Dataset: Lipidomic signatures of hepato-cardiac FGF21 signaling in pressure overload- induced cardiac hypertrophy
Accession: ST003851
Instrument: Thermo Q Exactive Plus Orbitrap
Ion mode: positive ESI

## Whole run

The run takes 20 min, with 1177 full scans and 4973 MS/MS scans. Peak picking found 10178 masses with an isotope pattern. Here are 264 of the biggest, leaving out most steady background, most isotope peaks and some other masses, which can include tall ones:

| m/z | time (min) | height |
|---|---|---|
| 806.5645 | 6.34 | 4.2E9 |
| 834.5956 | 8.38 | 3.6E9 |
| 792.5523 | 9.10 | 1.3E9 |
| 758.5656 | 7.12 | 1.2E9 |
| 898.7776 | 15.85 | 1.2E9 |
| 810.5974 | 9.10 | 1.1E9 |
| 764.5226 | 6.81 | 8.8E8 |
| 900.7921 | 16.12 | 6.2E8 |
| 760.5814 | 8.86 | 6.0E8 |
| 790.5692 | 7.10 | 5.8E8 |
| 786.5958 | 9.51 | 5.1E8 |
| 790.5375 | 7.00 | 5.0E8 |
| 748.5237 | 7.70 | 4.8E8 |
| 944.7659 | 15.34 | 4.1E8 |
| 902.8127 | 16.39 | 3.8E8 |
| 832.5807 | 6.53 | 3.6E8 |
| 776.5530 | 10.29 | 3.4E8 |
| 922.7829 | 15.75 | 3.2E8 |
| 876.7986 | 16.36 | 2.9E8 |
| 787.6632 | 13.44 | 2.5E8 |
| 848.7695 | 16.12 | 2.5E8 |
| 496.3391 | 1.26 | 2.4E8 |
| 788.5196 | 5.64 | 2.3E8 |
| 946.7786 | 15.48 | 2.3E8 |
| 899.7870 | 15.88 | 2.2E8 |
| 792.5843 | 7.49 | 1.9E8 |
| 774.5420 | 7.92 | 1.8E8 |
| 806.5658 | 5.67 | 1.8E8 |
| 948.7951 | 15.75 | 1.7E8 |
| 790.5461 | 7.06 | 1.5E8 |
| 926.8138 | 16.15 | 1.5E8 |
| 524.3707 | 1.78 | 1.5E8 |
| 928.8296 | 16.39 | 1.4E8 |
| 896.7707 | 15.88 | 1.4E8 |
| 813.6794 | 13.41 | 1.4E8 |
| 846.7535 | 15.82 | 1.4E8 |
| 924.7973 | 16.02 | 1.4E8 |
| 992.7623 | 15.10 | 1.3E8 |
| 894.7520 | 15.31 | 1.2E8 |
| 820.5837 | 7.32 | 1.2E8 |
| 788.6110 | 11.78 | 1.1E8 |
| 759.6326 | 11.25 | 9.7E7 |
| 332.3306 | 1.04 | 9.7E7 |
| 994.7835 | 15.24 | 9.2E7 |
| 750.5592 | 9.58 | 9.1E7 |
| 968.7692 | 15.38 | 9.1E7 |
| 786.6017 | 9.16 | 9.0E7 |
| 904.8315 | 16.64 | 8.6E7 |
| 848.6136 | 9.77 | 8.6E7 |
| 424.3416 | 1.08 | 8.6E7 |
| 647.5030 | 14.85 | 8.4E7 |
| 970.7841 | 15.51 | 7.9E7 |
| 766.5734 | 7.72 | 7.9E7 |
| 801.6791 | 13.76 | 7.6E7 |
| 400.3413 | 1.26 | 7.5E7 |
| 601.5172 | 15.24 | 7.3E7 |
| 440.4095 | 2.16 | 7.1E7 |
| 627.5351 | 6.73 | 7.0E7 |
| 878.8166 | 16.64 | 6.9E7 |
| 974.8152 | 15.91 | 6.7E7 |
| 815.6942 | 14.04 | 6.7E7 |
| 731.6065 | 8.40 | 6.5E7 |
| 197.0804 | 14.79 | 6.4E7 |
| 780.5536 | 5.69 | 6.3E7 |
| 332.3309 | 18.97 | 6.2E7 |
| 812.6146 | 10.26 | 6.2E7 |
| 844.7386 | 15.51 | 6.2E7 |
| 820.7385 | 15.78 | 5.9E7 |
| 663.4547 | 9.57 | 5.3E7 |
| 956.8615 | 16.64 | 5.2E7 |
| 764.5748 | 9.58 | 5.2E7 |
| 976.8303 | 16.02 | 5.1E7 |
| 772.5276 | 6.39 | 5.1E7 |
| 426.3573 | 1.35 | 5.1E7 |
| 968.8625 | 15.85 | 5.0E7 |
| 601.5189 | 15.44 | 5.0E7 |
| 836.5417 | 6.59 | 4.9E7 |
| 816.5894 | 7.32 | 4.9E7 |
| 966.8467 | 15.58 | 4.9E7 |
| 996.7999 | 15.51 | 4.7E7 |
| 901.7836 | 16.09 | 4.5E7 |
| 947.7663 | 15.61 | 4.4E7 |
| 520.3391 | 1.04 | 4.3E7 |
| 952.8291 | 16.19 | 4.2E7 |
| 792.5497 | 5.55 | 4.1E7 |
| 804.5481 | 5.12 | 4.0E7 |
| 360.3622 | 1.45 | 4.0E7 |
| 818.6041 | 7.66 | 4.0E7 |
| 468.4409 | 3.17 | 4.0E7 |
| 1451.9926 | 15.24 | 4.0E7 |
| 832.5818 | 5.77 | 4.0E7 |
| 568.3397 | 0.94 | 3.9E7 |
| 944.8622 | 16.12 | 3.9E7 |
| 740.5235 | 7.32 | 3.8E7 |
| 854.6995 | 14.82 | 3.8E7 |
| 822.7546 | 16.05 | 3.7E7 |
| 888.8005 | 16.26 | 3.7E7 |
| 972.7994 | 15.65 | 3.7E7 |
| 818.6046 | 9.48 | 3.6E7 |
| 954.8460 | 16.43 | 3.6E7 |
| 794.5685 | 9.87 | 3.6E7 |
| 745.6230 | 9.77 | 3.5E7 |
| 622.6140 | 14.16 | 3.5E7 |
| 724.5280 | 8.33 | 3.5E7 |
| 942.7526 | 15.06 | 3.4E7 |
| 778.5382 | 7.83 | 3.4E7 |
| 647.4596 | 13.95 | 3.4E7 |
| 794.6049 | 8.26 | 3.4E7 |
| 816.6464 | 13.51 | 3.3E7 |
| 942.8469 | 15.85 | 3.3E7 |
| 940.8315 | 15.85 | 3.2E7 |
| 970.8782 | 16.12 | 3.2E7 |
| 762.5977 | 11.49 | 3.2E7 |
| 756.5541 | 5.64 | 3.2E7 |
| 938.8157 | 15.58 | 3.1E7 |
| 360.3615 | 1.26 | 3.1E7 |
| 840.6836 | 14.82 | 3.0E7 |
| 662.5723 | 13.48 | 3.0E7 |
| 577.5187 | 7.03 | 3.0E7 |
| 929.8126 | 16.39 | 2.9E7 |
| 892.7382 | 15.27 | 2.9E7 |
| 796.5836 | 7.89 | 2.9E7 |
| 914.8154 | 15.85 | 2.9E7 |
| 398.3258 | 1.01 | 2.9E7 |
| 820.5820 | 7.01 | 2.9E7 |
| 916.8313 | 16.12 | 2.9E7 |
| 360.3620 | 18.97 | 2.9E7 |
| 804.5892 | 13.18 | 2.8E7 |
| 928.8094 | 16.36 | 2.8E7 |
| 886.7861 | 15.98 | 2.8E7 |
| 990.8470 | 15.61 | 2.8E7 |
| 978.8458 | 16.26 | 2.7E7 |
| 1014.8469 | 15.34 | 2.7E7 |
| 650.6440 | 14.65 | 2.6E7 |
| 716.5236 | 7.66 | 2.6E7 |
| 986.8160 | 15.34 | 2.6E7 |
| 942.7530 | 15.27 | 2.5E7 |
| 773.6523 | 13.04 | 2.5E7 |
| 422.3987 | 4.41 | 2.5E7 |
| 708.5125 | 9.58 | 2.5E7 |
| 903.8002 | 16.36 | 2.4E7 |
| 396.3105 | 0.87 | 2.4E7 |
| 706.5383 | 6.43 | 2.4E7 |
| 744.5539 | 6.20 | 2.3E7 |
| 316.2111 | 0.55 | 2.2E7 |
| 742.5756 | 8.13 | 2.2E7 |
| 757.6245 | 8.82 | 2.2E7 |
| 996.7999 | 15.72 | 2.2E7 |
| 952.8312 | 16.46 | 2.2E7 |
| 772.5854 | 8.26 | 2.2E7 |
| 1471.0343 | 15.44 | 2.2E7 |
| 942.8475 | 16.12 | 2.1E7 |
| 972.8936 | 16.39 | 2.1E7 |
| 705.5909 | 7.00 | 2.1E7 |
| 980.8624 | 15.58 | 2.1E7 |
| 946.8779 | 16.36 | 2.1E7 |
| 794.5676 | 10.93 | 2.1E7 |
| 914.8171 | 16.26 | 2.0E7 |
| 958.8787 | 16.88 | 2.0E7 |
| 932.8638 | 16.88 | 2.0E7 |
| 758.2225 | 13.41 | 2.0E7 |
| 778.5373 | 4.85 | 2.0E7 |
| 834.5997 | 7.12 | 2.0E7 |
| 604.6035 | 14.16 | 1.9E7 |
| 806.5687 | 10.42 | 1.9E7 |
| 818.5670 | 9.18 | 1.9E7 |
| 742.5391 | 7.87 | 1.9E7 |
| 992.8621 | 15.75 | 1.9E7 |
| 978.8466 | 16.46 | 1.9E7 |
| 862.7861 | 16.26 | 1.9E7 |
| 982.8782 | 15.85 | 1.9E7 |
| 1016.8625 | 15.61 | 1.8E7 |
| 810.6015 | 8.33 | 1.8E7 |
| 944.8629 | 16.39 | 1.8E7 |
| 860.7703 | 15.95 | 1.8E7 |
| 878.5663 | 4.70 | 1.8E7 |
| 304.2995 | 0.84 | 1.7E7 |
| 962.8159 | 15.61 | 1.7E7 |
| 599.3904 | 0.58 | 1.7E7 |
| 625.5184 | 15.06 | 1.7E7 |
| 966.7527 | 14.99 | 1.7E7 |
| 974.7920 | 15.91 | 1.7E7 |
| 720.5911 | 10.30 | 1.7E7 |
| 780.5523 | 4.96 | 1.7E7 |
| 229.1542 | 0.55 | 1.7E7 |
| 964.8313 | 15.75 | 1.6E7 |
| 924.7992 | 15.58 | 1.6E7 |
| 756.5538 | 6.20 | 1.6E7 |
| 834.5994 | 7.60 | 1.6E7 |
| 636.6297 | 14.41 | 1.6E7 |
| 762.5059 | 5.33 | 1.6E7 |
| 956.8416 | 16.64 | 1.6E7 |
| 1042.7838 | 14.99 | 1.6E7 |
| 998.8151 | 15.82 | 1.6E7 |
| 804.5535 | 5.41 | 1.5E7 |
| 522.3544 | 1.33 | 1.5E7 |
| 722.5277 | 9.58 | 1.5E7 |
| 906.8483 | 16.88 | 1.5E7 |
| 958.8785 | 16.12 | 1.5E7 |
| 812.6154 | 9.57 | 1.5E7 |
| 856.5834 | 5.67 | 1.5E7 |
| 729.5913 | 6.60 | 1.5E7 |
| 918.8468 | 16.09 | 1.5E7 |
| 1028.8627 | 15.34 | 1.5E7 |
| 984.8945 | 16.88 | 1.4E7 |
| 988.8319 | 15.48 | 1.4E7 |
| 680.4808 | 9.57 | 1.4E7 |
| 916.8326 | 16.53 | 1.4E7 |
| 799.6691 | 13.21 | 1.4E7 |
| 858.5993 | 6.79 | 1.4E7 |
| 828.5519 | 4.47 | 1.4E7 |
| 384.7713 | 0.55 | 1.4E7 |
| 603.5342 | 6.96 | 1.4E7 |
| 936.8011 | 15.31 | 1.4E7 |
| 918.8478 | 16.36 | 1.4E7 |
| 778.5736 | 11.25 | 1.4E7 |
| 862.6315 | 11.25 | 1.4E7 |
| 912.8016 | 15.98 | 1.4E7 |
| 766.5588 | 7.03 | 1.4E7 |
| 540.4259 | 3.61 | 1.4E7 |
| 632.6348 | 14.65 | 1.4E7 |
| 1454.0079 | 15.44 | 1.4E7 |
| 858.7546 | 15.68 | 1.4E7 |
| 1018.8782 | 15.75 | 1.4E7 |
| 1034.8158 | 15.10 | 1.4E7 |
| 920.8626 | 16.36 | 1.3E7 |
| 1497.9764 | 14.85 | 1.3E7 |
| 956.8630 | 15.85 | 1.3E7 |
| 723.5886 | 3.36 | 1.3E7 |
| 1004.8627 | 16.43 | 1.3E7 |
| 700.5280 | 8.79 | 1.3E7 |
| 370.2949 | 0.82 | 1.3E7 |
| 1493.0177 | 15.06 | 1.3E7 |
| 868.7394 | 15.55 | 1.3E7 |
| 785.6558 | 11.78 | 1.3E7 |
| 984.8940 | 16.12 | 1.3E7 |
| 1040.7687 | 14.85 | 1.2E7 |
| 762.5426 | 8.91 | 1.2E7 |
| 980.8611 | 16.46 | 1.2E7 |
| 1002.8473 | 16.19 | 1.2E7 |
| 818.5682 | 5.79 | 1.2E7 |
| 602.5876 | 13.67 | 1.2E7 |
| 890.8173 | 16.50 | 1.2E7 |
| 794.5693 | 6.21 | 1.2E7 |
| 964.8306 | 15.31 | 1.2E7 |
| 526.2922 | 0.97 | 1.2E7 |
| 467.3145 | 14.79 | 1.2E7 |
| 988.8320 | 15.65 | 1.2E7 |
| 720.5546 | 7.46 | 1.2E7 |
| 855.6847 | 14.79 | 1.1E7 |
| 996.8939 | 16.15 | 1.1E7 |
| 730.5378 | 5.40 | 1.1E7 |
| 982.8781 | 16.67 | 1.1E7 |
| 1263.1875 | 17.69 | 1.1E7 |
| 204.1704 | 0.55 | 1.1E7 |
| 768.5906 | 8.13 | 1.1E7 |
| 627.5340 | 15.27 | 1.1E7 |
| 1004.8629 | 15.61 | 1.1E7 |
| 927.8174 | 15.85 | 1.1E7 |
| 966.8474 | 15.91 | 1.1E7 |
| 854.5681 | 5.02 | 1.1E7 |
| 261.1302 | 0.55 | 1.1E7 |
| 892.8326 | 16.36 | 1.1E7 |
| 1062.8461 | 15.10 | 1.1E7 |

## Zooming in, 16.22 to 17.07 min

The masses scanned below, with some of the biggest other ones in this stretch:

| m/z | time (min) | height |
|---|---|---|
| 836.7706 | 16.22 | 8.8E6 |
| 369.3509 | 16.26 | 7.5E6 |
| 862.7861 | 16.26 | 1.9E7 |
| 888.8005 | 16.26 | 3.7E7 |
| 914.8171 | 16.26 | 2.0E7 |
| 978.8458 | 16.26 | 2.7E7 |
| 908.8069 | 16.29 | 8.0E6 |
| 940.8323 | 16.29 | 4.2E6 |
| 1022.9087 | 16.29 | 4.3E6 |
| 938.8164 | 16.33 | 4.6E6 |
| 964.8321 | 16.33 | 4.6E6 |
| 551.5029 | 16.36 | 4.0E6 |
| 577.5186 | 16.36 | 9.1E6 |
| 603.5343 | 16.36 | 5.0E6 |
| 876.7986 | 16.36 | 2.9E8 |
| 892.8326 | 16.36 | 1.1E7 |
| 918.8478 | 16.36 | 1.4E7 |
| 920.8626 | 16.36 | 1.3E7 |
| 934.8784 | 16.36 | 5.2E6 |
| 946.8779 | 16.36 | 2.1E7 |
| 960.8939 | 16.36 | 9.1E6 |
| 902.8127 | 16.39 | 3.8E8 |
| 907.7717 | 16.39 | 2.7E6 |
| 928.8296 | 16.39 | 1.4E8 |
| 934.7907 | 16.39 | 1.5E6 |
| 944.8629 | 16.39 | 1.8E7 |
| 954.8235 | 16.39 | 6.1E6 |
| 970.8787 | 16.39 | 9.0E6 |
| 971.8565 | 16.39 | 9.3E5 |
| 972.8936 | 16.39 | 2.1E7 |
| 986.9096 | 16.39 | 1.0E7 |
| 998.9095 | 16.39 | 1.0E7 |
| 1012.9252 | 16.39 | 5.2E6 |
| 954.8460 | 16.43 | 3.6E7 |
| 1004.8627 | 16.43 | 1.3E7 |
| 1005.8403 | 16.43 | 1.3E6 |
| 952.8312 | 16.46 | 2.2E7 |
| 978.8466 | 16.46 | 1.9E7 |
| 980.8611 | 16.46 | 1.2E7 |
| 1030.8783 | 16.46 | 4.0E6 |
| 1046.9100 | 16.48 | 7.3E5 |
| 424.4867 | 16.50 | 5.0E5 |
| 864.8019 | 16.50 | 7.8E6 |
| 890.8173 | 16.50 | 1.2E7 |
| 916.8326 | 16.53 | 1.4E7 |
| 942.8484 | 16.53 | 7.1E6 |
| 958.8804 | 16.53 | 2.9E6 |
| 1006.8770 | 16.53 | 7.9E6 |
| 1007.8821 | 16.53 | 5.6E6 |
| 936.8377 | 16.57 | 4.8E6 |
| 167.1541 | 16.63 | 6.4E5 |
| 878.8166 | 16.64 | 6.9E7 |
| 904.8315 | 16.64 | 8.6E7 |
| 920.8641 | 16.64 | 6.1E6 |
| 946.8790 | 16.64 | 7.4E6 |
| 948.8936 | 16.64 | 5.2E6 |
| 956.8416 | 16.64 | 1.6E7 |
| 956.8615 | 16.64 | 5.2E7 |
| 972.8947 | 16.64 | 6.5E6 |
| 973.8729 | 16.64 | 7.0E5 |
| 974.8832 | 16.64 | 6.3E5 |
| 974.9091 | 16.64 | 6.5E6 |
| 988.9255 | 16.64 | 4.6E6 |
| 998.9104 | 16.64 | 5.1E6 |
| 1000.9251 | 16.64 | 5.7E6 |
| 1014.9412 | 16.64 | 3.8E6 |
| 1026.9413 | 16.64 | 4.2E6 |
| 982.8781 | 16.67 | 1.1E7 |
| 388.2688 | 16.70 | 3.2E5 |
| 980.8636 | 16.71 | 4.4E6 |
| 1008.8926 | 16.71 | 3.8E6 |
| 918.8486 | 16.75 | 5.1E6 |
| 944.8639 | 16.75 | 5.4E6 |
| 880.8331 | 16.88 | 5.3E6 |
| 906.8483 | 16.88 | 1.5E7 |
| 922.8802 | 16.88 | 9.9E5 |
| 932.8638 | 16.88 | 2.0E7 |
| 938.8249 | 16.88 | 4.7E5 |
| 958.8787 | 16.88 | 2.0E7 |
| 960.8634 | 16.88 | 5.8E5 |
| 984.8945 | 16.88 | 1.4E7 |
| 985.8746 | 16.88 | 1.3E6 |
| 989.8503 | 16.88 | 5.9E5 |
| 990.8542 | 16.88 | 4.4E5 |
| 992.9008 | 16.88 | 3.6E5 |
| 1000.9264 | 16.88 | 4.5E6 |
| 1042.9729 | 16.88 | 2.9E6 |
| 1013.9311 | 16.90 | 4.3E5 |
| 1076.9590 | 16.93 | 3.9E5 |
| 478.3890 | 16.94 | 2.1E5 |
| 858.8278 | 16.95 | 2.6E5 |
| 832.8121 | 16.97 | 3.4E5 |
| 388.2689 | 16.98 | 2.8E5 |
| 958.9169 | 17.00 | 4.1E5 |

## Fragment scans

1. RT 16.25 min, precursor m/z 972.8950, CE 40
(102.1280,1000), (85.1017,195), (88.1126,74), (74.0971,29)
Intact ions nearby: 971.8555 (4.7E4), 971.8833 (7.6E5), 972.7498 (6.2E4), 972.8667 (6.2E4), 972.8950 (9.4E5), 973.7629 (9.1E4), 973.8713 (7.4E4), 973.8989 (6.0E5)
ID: Ion formula probably C62H118NO6+. Confidence 0.83. Likely class: Glycerolipids.
Fragment ions: 85.1017 C6H13+

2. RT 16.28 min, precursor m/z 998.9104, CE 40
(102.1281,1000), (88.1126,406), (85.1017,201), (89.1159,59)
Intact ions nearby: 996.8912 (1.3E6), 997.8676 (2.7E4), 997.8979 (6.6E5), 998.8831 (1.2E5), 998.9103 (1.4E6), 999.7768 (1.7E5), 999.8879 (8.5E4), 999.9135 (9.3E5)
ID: Ion formula probably C64H120NO6+. This scan alone may not settle the call. Confidence 0.70.
Fragment ions: 85.1017 C6H13+

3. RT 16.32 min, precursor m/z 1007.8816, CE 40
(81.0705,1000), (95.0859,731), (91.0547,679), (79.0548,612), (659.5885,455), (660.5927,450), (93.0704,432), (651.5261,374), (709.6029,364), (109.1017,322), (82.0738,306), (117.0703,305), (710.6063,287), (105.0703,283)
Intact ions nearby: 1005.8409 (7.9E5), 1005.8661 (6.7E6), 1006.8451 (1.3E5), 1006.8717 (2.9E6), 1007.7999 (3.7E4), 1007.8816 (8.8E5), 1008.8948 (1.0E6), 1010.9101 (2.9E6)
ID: The ion is C65H116NO6+. Confidence 0.96. Likely class: Glycerolipids. What was isolated is the M+1 isotope of that ion.

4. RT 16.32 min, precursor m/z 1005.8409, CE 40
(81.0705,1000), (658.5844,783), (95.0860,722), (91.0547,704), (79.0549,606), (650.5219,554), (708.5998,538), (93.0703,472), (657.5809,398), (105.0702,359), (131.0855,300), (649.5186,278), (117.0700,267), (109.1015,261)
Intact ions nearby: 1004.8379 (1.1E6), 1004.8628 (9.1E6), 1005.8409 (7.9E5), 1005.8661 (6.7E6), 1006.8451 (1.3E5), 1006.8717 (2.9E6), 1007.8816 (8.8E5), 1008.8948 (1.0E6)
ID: By mass alone: 131.0855 C10H11+, 117.0700 C9H9+, 109.1015 C8H13+, 105.0702 C8H9+, 95.0860 C7H11+, 93.0703 C7H9+, 91.0547 C7H7+, 81.0705 C6H9+, 79.0549 C6H7+. No confident formula. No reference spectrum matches. The spectrum may be mixed.

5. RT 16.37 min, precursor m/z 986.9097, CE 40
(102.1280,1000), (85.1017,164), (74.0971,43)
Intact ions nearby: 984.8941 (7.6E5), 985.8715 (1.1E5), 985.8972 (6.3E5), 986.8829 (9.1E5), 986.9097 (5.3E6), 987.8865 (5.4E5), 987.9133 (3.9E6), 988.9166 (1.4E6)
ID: Ion formula probably C63H120NO6+. Confidence 0.88. Likely class: Glycerolipids.
Fragment ions: 85.1017 C6H13+

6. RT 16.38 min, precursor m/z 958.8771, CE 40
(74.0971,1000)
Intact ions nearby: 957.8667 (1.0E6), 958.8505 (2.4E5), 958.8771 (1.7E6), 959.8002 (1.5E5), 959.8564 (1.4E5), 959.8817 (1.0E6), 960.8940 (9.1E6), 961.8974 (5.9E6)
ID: Ion formula probably C61H116NO6+. Confidence 0.60.

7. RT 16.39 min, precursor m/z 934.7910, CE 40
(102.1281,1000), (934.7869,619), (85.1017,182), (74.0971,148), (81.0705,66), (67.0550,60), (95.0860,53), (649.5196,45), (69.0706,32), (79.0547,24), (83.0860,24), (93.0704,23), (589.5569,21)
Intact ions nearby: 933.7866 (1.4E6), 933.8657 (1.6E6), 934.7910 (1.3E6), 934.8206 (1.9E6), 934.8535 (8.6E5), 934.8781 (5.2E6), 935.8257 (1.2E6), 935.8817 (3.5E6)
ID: Ion formula probably C59H106NaO6+. What was isolated is the M+1 isotope of that ion. The spectrum may be mixed.

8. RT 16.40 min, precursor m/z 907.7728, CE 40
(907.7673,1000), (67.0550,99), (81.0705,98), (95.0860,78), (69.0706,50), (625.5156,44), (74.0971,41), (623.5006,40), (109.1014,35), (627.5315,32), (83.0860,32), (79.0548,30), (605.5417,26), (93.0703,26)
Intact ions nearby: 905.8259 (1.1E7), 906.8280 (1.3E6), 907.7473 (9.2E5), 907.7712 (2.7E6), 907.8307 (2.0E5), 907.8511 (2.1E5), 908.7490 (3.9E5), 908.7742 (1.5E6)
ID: By mass alone: 109.1014 C8H13+, 95.0860 C7H11+, 93.0703 C7H9+, 83.0860 C6H11+, 81.0705 C6H9+, 79.0548 C6H7+, 74.0971 C4H12N+, 69.0706 C5H9+, 67.0550 C5H7+. No confident formula. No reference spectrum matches.

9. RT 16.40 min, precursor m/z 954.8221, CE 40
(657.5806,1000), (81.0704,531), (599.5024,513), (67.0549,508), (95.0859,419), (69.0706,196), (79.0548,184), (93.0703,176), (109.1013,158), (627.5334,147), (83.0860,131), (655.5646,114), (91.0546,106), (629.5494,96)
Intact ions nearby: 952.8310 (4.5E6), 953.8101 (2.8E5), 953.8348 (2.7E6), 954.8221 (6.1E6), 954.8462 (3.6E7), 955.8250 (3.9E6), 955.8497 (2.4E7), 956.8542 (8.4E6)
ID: By mass alone: 109.1013 C8H13+, 95.0859 C7H11+, 93.0703 C7H9+, 91.0546 C7H7+, 83.0860 C6H11+, 81.0704 C6H9+, 79.0548 C6H7+, 69.0706 C5H9+, 67.0549 C5H7+. No confident formula. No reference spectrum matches. The spectrum may be mixed.

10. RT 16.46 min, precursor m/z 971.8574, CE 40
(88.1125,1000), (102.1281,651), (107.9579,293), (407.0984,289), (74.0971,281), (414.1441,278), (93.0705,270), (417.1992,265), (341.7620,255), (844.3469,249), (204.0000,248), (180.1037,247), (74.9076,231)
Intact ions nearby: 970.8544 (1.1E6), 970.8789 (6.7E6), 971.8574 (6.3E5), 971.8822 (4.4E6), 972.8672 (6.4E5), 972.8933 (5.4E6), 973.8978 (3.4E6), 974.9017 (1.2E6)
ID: By mass alone: 102.1281 C6H16N+, 93.0705 C7H9+, 88.1125 C5H14N+, 74.0971 C4H12N+. No confident formula. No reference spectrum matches. The spectrum may be mixed.

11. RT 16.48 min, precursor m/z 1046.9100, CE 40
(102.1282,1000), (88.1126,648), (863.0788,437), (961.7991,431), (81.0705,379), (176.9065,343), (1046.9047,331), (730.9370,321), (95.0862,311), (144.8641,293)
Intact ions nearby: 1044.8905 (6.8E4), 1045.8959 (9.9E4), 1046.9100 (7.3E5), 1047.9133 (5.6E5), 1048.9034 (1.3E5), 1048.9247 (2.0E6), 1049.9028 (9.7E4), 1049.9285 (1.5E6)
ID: Ion formula probably C68H120NO6+. Confidence 0.80. Likely class: Glycerolipids.
Fragment ions: 1046.9047 precursor; 95.0862 C7H11+; 81.0705 C6H9+

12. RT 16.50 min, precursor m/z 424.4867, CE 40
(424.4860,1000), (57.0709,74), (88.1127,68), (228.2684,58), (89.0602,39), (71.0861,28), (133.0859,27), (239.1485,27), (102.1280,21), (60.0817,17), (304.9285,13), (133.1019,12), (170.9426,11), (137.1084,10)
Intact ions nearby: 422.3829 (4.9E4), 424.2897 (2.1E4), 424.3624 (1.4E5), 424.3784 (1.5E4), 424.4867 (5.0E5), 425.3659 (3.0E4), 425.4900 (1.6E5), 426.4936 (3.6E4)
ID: By mass alone: 137.1084 C8H13N2+, 133.1019 C10H13+, 102.1280 C6H16N+, 89.0602 C4H9O2+, 88.1127 C5H14N+, 71.0861 C5H11+, 60.0817 C3H10N+, 57.0709 C4H9+. No confident formula. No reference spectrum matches.

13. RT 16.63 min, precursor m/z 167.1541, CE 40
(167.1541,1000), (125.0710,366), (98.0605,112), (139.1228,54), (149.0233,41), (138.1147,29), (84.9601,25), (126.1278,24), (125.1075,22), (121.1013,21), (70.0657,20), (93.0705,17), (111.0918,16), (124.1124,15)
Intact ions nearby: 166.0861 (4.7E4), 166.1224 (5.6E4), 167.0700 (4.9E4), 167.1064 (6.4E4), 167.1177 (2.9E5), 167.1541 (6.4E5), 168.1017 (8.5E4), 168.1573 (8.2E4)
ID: Ion formula probably C10H19N2+.

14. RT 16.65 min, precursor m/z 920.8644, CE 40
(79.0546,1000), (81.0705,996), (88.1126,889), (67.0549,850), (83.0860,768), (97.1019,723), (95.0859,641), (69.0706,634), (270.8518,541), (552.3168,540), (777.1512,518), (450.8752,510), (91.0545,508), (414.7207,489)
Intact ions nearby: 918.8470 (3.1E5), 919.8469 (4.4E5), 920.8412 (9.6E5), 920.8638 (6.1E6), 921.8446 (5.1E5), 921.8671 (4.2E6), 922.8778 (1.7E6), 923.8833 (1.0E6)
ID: Ion formula probably C58H114NO6+. Confidence 0.76.
Fragment ions: 97.1019 C7H13+; 95.0859 C7H11+; 91.0545 C7H7+; 83.0860 C6H11+; 81.0705 C6H9+; 79.0546 C6H7+; 69.0706 C5H9+; 67.0549 C5H7+

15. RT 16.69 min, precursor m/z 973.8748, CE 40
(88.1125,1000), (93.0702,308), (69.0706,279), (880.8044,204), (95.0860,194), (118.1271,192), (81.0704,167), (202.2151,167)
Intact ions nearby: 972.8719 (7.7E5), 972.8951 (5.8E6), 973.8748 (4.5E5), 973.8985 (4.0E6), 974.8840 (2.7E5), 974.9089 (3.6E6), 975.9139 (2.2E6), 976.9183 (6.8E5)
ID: By mass alone: 95.0860 C7H11+, 93.0702 C7H9+, 88.1125 C5H14N+, 81.0704 C6H9+, 69.0706 C5H9+. No confident formula. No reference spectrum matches. The spectrum may be mixed.

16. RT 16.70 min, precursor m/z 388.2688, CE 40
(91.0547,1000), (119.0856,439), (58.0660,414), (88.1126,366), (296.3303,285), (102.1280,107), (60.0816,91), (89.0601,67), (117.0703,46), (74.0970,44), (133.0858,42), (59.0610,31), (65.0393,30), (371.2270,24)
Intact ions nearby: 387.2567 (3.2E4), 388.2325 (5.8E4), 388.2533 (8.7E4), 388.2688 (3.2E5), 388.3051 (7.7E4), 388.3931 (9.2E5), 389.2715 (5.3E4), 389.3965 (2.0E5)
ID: Ranked ion formulas (unconfirmed): C20H38NO6+ 0.84. Assuming C20H38NO6+: fragment formulas: 133.0858 C6H13O3+, 119.0856 C9H11+, 117.0703 C9H9+, 102.1280 C6H16N+, 91.0547 C7H7+, 89.0601 C4H9O2+, 88.1126 C5H14N+, 74.0970 C4H12N+, 60.0816 C3H10N+, 58.0660 C3H8N+. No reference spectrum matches. The spectrum may be mixed.

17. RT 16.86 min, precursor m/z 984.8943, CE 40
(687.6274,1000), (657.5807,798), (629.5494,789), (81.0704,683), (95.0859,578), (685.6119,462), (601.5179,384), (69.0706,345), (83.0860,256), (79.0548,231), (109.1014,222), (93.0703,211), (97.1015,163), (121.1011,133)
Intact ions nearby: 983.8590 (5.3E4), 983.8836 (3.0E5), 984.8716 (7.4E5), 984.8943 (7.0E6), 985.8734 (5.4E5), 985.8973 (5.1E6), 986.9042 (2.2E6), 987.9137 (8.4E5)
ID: Lipid: TG 60:4 (C63H114O6, [M+NH4]+). Sum composition; the individual chains are not resolved.
Fragment ions: 687.6274 C45H83O4+; 685.6119 C45H81O4+; 657.5807 C43H77O4+; 629.5494 C41H73O4+; 601.5179 C39H69O4+; 121.1011 C9H13+; 109.1014 C8H13+; 97.1015 C7H13+; 95.0859 C7H11+; 93.0703 C7H9+; 83.0860 C6H11+; 81.0704 C6H9+; 79.0548 C6H7+; 69.0706 C5H9+

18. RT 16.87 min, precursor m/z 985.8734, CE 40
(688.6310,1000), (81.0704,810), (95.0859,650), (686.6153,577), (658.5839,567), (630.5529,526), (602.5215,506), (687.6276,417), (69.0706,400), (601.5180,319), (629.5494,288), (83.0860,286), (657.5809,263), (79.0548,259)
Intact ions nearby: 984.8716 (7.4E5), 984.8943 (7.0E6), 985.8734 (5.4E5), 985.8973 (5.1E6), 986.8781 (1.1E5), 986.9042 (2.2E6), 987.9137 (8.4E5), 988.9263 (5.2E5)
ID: By mass alone: 95.0859 C7H11+, 83.0860 C6H11+, 81.0704 C6H9+, 79.0548 C6H7+, 69.0706 C5H9+. No confident formula. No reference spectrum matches. The spectrum may be mixed.

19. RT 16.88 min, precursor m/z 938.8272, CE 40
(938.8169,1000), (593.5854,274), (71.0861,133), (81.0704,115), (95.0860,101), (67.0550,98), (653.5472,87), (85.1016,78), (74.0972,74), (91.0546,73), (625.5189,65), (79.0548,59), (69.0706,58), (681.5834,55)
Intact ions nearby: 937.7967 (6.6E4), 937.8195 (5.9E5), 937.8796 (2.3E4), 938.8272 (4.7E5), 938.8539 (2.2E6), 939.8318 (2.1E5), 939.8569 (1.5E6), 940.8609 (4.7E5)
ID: Ion formula probably C59H110NaO6+. The spectrum may be mixed.

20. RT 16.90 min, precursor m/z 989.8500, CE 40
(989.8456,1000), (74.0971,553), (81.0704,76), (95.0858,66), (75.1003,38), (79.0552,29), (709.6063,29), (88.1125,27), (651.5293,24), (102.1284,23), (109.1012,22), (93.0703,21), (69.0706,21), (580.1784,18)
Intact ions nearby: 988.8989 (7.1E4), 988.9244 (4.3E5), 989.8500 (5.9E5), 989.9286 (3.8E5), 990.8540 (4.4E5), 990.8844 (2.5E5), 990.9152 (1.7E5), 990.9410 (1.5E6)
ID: Appears at about the same time as scan 17, and together they fit one molecule, C63H114O6, as [M+NH4]+ there and [M+Na]+ here. Without that clue: By mass alone: 95.0858 C7H11+, 81.0704 C6H9+, 79.0552 C6H7+, 74.0971 C4H12N+. No confident formula. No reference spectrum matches.

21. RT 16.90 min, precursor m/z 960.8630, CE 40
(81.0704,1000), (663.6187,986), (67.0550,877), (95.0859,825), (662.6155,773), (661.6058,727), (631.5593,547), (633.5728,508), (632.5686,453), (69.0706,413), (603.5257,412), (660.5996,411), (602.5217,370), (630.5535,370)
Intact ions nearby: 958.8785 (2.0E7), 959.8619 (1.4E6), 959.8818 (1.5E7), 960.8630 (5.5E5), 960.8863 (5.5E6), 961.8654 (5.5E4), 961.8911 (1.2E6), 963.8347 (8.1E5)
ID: By mass alone: 95.0859 C7H11+, 81.0704 C6H9+, 69.0706 C5H9+, 67.0550 C5H7+. No confident formula. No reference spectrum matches. The spectrum may be mixed.

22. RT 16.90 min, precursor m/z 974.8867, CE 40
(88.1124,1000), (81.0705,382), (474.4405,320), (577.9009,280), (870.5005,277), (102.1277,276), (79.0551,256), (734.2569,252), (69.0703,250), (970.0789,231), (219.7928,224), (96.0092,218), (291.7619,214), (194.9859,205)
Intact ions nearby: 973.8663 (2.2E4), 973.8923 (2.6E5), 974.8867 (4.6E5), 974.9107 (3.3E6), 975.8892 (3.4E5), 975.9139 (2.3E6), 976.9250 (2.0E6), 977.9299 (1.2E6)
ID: By mass alone: 102.1277 C6H16N+, 96.0092 C4H2NO2+, 88.1124 C5H14N+, 81.0705 C6H9+, 79.0551 C6H7+, 69.0703 C5H9+. No confident formula. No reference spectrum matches. The spectrum may be mixed.

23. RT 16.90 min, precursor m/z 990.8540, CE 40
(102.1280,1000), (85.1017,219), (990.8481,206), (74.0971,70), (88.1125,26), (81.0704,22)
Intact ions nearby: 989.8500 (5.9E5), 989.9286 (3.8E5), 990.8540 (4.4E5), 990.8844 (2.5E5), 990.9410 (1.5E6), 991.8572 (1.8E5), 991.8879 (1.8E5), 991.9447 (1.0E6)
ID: By mass alone: 102.1280 C6H16N+, 85.1017 C6H13+, 74.0971 C4H12N+. No confident formula. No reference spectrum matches. The spectrum may be mixed.

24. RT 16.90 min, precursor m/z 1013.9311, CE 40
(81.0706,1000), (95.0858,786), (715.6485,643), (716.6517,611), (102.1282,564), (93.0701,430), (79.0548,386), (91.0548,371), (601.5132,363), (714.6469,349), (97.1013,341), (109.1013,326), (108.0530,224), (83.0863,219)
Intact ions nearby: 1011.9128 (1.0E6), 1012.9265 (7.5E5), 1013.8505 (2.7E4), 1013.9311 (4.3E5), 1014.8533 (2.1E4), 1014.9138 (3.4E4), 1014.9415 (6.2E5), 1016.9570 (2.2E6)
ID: Ion formula probably C65H122NO6+. What was isolated is the M+1 isotope of that ion. Confidence 0.70.

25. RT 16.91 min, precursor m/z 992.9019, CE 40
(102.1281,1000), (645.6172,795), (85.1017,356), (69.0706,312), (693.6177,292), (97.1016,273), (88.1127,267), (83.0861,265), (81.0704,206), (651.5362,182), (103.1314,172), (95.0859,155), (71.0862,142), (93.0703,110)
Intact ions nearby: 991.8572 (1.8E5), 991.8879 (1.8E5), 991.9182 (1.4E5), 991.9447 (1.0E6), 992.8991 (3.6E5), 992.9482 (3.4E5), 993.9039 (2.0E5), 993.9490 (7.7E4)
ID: Ion formula probably C65H118NO5+. Another ion of the same compound would help confirm this. Confidence 0.85. The spectrum may be mixed.
Fragment ions: 693.6177 C47H81O3+; 651.5362 C43H71O4+; 645.6172 C43H81O3+; 102.1281 C6H16N+; 97.1016 C7H13+; 95.0859 C7H11+; 93.0703 C7H9+; 88.1127 C5H14N+; 85.1017 C6H13+; 83.0861 C6H11+; 81.0704 C6H9+; 71.0862 C5H11+; 69.0706 C5H9+

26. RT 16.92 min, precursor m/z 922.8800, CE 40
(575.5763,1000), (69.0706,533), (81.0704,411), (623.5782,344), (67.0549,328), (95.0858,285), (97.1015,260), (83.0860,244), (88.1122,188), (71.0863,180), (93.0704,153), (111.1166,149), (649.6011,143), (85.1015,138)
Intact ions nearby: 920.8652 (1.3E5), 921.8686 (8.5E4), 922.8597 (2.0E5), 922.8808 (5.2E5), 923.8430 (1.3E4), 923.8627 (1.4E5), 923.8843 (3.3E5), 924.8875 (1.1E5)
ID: Ion formula probably C58H116NO6+.
Fragment ions: 575.5763 C39H75O2+; 111.1166 C8H15+; 97.1015 C7H13+; 95.0858 C7H11+; 93.0704 C7H9+; 85.1015 C6H13+; 83.0860 C6H11+; 81.0704 C6H9+; 71.0863 C5H11+; 69.0706 C5H9+; 67.0549 C5H7+

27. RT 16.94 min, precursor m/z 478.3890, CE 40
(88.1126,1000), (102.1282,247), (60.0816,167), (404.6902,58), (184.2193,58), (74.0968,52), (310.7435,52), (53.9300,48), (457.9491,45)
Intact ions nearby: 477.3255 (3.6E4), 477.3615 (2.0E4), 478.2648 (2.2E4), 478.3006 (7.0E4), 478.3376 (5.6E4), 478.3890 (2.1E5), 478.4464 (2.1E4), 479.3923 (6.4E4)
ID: Ion formula probably C29H52NO4+. Confidence 0.73. Likely class: Steroids and steroid derivatives. The spectrum may be mixed.
Fragment ions: 102.1282 C6H16N+; 88.1126 C5H14N+; 74.0968 C4H12N+; 60.0816 C3H10N+

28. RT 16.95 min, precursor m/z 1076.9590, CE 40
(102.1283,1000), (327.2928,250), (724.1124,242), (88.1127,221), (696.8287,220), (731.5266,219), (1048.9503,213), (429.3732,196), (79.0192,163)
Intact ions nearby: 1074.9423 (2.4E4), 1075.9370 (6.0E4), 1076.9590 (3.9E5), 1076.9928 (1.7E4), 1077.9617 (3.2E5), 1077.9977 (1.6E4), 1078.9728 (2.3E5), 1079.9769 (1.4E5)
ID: By mass alone: 102.1283 C6H16N+, 88.1127 C5H14N+. No confident formula. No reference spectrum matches.

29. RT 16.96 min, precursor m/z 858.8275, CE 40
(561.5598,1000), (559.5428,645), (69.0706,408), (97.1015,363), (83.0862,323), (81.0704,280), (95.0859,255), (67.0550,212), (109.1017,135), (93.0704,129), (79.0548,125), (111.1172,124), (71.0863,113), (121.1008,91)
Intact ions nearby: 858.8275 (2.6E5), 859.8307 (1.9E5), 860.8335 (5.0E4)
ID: By mass alone: 121.1008 C9H13+, 111.1172 C8H15+, 109.1017 C8H13+, 97.1015 C7H13+, 95.0859 C7H11+, 93.0704 C7H9+, 83.0862 C6H11+, 81.0704 C6H9+, 79.0548 C6H7+, 71.0863 C5H11+, 69.0706 C5H9+, 67.0550 C5H7+. No confident formula. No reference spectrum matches.

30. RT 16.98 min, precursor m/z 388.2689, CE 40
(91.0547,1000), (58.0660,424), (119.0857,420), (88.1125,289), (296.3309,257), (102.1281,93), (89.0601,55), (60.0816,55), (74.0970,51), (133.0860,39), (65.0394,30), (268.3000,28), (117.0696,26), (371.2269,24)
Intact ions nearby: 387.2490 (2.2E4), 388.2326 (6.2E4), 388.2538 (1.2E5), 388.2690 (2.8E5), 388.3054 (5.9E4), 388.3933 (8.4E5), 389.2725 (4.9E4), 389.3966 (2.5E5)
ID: Ranked ion formulas (unconfirmed): C20H38NO6+ 0.83; C21H42NOS2+ 0.10. Assuming C20H38NO6+: fragment formulas: 119.0857 C9H11+, 102.1281 C6H16N+, 91.0547 C7H7+, 89.0601 C4H9O2+, 88.1125 C5H14N+, 74.0970 C4H12N+, 60.0816 C3H10N+, 58.0660 C3H8N+. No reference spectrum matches. The spectrum may be mixed.

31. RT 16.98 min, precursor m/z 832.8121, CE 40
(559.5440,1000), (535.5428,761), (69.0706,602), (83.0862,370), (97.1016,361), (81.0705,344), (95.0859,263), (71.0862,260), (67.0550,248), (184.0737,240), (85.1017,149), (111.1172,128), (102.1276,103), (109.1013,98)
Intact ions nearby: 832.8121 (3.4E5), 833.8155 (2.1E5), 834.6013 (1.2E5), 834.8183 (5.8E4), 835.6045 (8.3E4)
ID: By mass alone: 111.1172 C8H15+, 109.1013 C8H13+, 102.1276 C6H16N+, 97.1016 C7H13+, 95.0859 C7H11+, 85.1017 C6H13+, 83.0862 C6H11+, 81.0705 C6H9+, 71.0862 C5H11+, 69.0706 C5H9+, 67.0550 C5H7+. No confident formula. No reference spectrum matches.

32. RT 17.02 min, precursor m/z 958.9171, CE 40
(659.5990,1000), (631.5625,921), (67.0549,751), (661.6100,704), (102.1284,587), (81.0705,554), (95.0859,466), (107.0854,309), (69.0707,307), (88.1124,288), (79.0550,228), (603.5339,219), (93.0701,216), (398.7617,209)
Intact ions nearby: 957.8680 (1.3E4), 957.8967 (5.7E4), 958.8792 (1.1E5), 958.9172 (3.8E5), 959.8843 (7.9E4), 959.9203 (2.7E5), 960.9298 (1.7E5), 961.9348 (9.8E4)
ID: By mass alone: 107.0854 C8H11+, 102.1284 C6H16N+, 95.0859 C7H11+, 93.0701 C7H9+, 88.1124 C5H14N+, 81.0705 C6H9+, 79.0550 C6H7+, 69.0707 C5H9+, 67.0549 C5H7+. No confident formula. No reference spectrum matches.

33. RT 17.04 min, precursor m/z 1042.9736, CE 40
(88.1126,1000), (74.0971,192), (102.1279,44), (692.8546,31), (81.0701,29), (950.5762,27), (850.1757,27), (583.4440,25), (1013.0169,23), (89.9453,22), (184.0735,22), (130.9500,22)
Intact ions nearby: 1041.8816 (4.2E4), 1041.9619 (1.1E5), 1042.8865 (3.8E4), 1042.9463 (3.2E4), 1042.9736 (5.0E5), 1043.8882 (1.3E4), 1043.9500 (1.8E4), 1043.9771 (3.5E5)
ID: Ion formula probably C67H128NO6+. Confidence 0.60.

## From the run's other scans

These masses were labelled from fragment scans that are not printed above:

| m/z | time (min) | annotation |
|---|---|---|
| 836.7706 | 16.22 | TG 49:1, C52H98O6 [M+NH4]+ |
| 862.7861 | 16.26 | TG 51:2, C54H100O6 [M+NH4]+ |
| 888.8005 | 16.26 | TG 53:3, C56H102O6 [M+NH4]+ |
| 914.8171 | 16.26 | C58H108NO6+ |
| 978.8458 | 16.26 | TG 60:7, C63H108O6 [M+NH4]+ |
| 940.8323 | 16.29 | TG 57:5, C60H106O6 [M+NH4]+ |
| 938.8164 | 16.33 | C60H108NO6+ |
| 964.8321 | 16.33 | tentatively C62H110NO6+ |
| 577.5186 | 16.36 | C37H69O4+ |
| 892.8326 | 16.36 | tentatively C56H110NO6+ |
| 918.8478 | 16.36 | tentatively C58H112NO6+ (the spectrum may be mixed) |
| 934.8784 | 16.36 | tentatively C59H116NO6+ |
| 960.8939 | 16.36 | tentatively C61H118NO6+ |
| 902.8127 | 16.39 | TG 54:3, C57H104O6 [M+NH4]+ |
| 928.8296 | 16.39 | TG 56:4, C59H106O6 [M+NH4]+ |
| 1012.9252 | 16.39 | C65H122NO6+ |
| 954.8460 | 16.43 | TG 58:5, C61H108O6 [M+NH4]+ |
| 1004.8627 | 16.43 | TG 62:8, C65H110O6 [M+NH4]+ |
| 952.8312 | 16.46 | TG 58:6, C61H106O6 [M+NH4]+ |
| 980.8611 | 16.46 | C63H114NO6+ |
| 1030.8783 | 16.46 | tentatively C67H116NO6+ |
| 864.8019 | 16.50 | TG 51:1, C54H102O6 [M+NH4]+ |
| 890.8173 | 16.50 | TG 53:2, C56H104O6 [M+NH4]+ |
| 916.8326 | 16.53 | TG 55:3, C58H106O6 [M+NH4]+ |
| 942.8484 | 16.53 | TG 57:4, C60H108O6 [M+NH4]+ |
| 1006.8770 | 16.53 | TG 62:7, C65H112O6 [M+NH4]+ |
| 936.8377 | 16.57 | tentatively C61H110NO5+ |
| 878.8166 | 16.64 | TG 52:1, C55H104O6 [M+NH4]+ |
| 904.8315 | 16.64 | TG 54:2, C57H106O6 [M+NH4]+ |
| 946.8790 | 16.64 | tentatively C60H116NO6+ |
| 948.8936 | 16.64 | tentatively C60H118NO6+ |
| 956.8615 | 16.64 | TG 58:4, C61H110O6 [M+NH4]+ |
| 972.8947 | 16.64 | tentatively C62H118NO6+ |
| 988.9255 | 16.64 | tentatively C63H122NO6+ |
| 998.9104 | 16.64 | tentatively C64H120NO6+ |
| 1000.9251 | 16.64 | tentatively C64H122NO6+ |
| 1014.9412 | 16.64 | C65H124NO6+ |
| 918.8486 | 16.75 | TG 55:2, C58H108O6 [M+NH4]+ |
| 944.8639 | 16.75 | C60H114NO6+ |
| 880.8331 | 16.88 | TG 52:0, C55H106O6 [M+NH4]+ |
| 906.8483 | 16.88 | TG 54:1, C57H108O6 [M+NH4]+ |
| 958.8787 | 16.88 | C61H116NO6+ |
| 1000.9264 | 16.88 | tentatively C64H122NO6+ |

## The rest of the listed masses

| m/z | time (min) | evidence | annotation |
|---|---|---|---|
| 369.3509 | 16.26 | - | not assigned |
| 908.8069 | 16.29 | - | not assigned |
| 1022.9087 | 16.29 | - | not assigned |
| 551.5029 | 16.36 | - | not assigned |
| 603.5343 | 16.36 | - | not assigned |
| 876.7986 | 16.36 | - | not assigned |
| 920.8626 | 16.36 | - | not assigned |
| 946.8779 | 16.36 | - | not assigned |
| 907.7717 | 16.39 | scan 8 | not assigned |
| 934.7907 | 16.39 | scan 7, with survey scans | probably an isotope peak of 933.7869 |
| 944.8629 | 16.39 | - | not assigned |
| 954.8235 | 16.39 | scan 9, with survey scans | probably an isotope peak of 952.8312 |
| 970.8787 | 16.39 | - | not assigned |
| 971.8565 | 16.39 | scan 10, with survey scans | probably an isotope peak of 970.8544 |
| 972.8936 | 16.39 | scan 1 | tentatively C62H118NO6+ |
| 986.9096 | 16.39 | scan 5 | tentatively C63H120NO6+ |
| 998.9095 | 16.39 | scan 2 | tentatively C64H120NO6+ |
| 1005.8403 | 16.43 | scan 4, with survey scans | probably an isotope peak of 1004.8382 |
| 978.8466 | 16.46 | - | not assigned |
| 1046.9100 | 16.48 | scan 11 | tentatively C68H120NO6+ |
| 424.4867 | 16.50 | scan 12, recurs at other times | not assigned (perhaps background, or a peak's tail) |
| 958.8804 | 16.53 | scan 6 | tentatively C61H116NO6+ |
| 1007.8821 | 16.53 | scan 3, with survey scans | probably an isotope peak of 1006.8770 |
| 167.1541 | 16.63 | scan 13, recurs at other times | tentatively C10H19N2+ (perhaps background, or a peak's tail) |
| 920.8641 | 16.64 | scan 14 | tentatively C58H114NO6+ |
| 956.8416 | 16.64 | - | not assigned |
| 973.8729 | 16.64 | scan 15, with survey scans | probably an isotope peak of 972.8700 |
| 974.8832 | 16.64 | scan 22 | not assigned |
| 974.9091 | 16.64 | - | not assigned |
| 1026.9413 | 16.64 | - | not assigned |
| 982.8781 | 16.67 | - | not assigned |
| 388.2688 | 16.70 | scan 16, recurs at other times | not assigned (perhaps background, or a peak's tail) |
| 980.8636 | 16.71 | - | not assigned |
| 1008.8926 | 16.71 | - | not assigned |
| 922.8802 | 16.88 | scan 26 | tentatively C58H116NO6+ |
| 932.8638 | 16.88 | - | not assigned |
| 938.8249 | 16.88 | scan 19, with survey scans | probably an isotope peak of 937.8196 |
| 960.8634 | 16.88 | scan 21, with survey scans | probably an isotope peak of 959.8623 |
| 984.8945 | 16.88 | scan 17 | TG 60:4, C63H114O6 [M+NH4]+ |
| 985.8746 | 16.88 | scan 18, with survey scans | probably an isotope peak of 984.8726 |
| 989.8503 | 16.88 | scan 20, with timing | probably [M+Na]+ of the molecule that gives 984.8945 (TG 60:4) |
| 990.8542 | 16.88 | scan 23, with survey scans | probably an isotope peak of 989.8503 |
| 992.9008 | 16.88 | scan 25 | tentatively C65H118NO5+ (the spectrum may be mixed) |
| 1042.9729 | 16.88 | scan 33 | tentatively C67H128NO6+ |
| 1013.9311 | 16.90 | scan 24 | perhaps an isotope peak of C65H122NO6+ |
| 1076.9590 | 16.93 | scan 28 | not assigned |
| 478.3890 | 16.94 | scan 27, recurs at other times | tentatively C29H52NO4+ (the spectrum may be mixed) (perhaps background, or a peak's tail) |
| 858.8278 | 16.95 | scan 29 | not assigned |
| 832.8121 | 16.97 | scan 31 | not assigned |
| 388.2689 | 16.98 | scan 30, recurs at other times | not assigned (perhaps background, or a peak's tail) |
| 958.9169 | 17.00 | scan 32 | not assigned |

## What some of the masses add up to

- At 16.88 min, 2 masses probably come from one molecule, TG 60:4 (C63H114O6): 984.8945 [M+NH4]+ and 989.8503 [M+Na]+.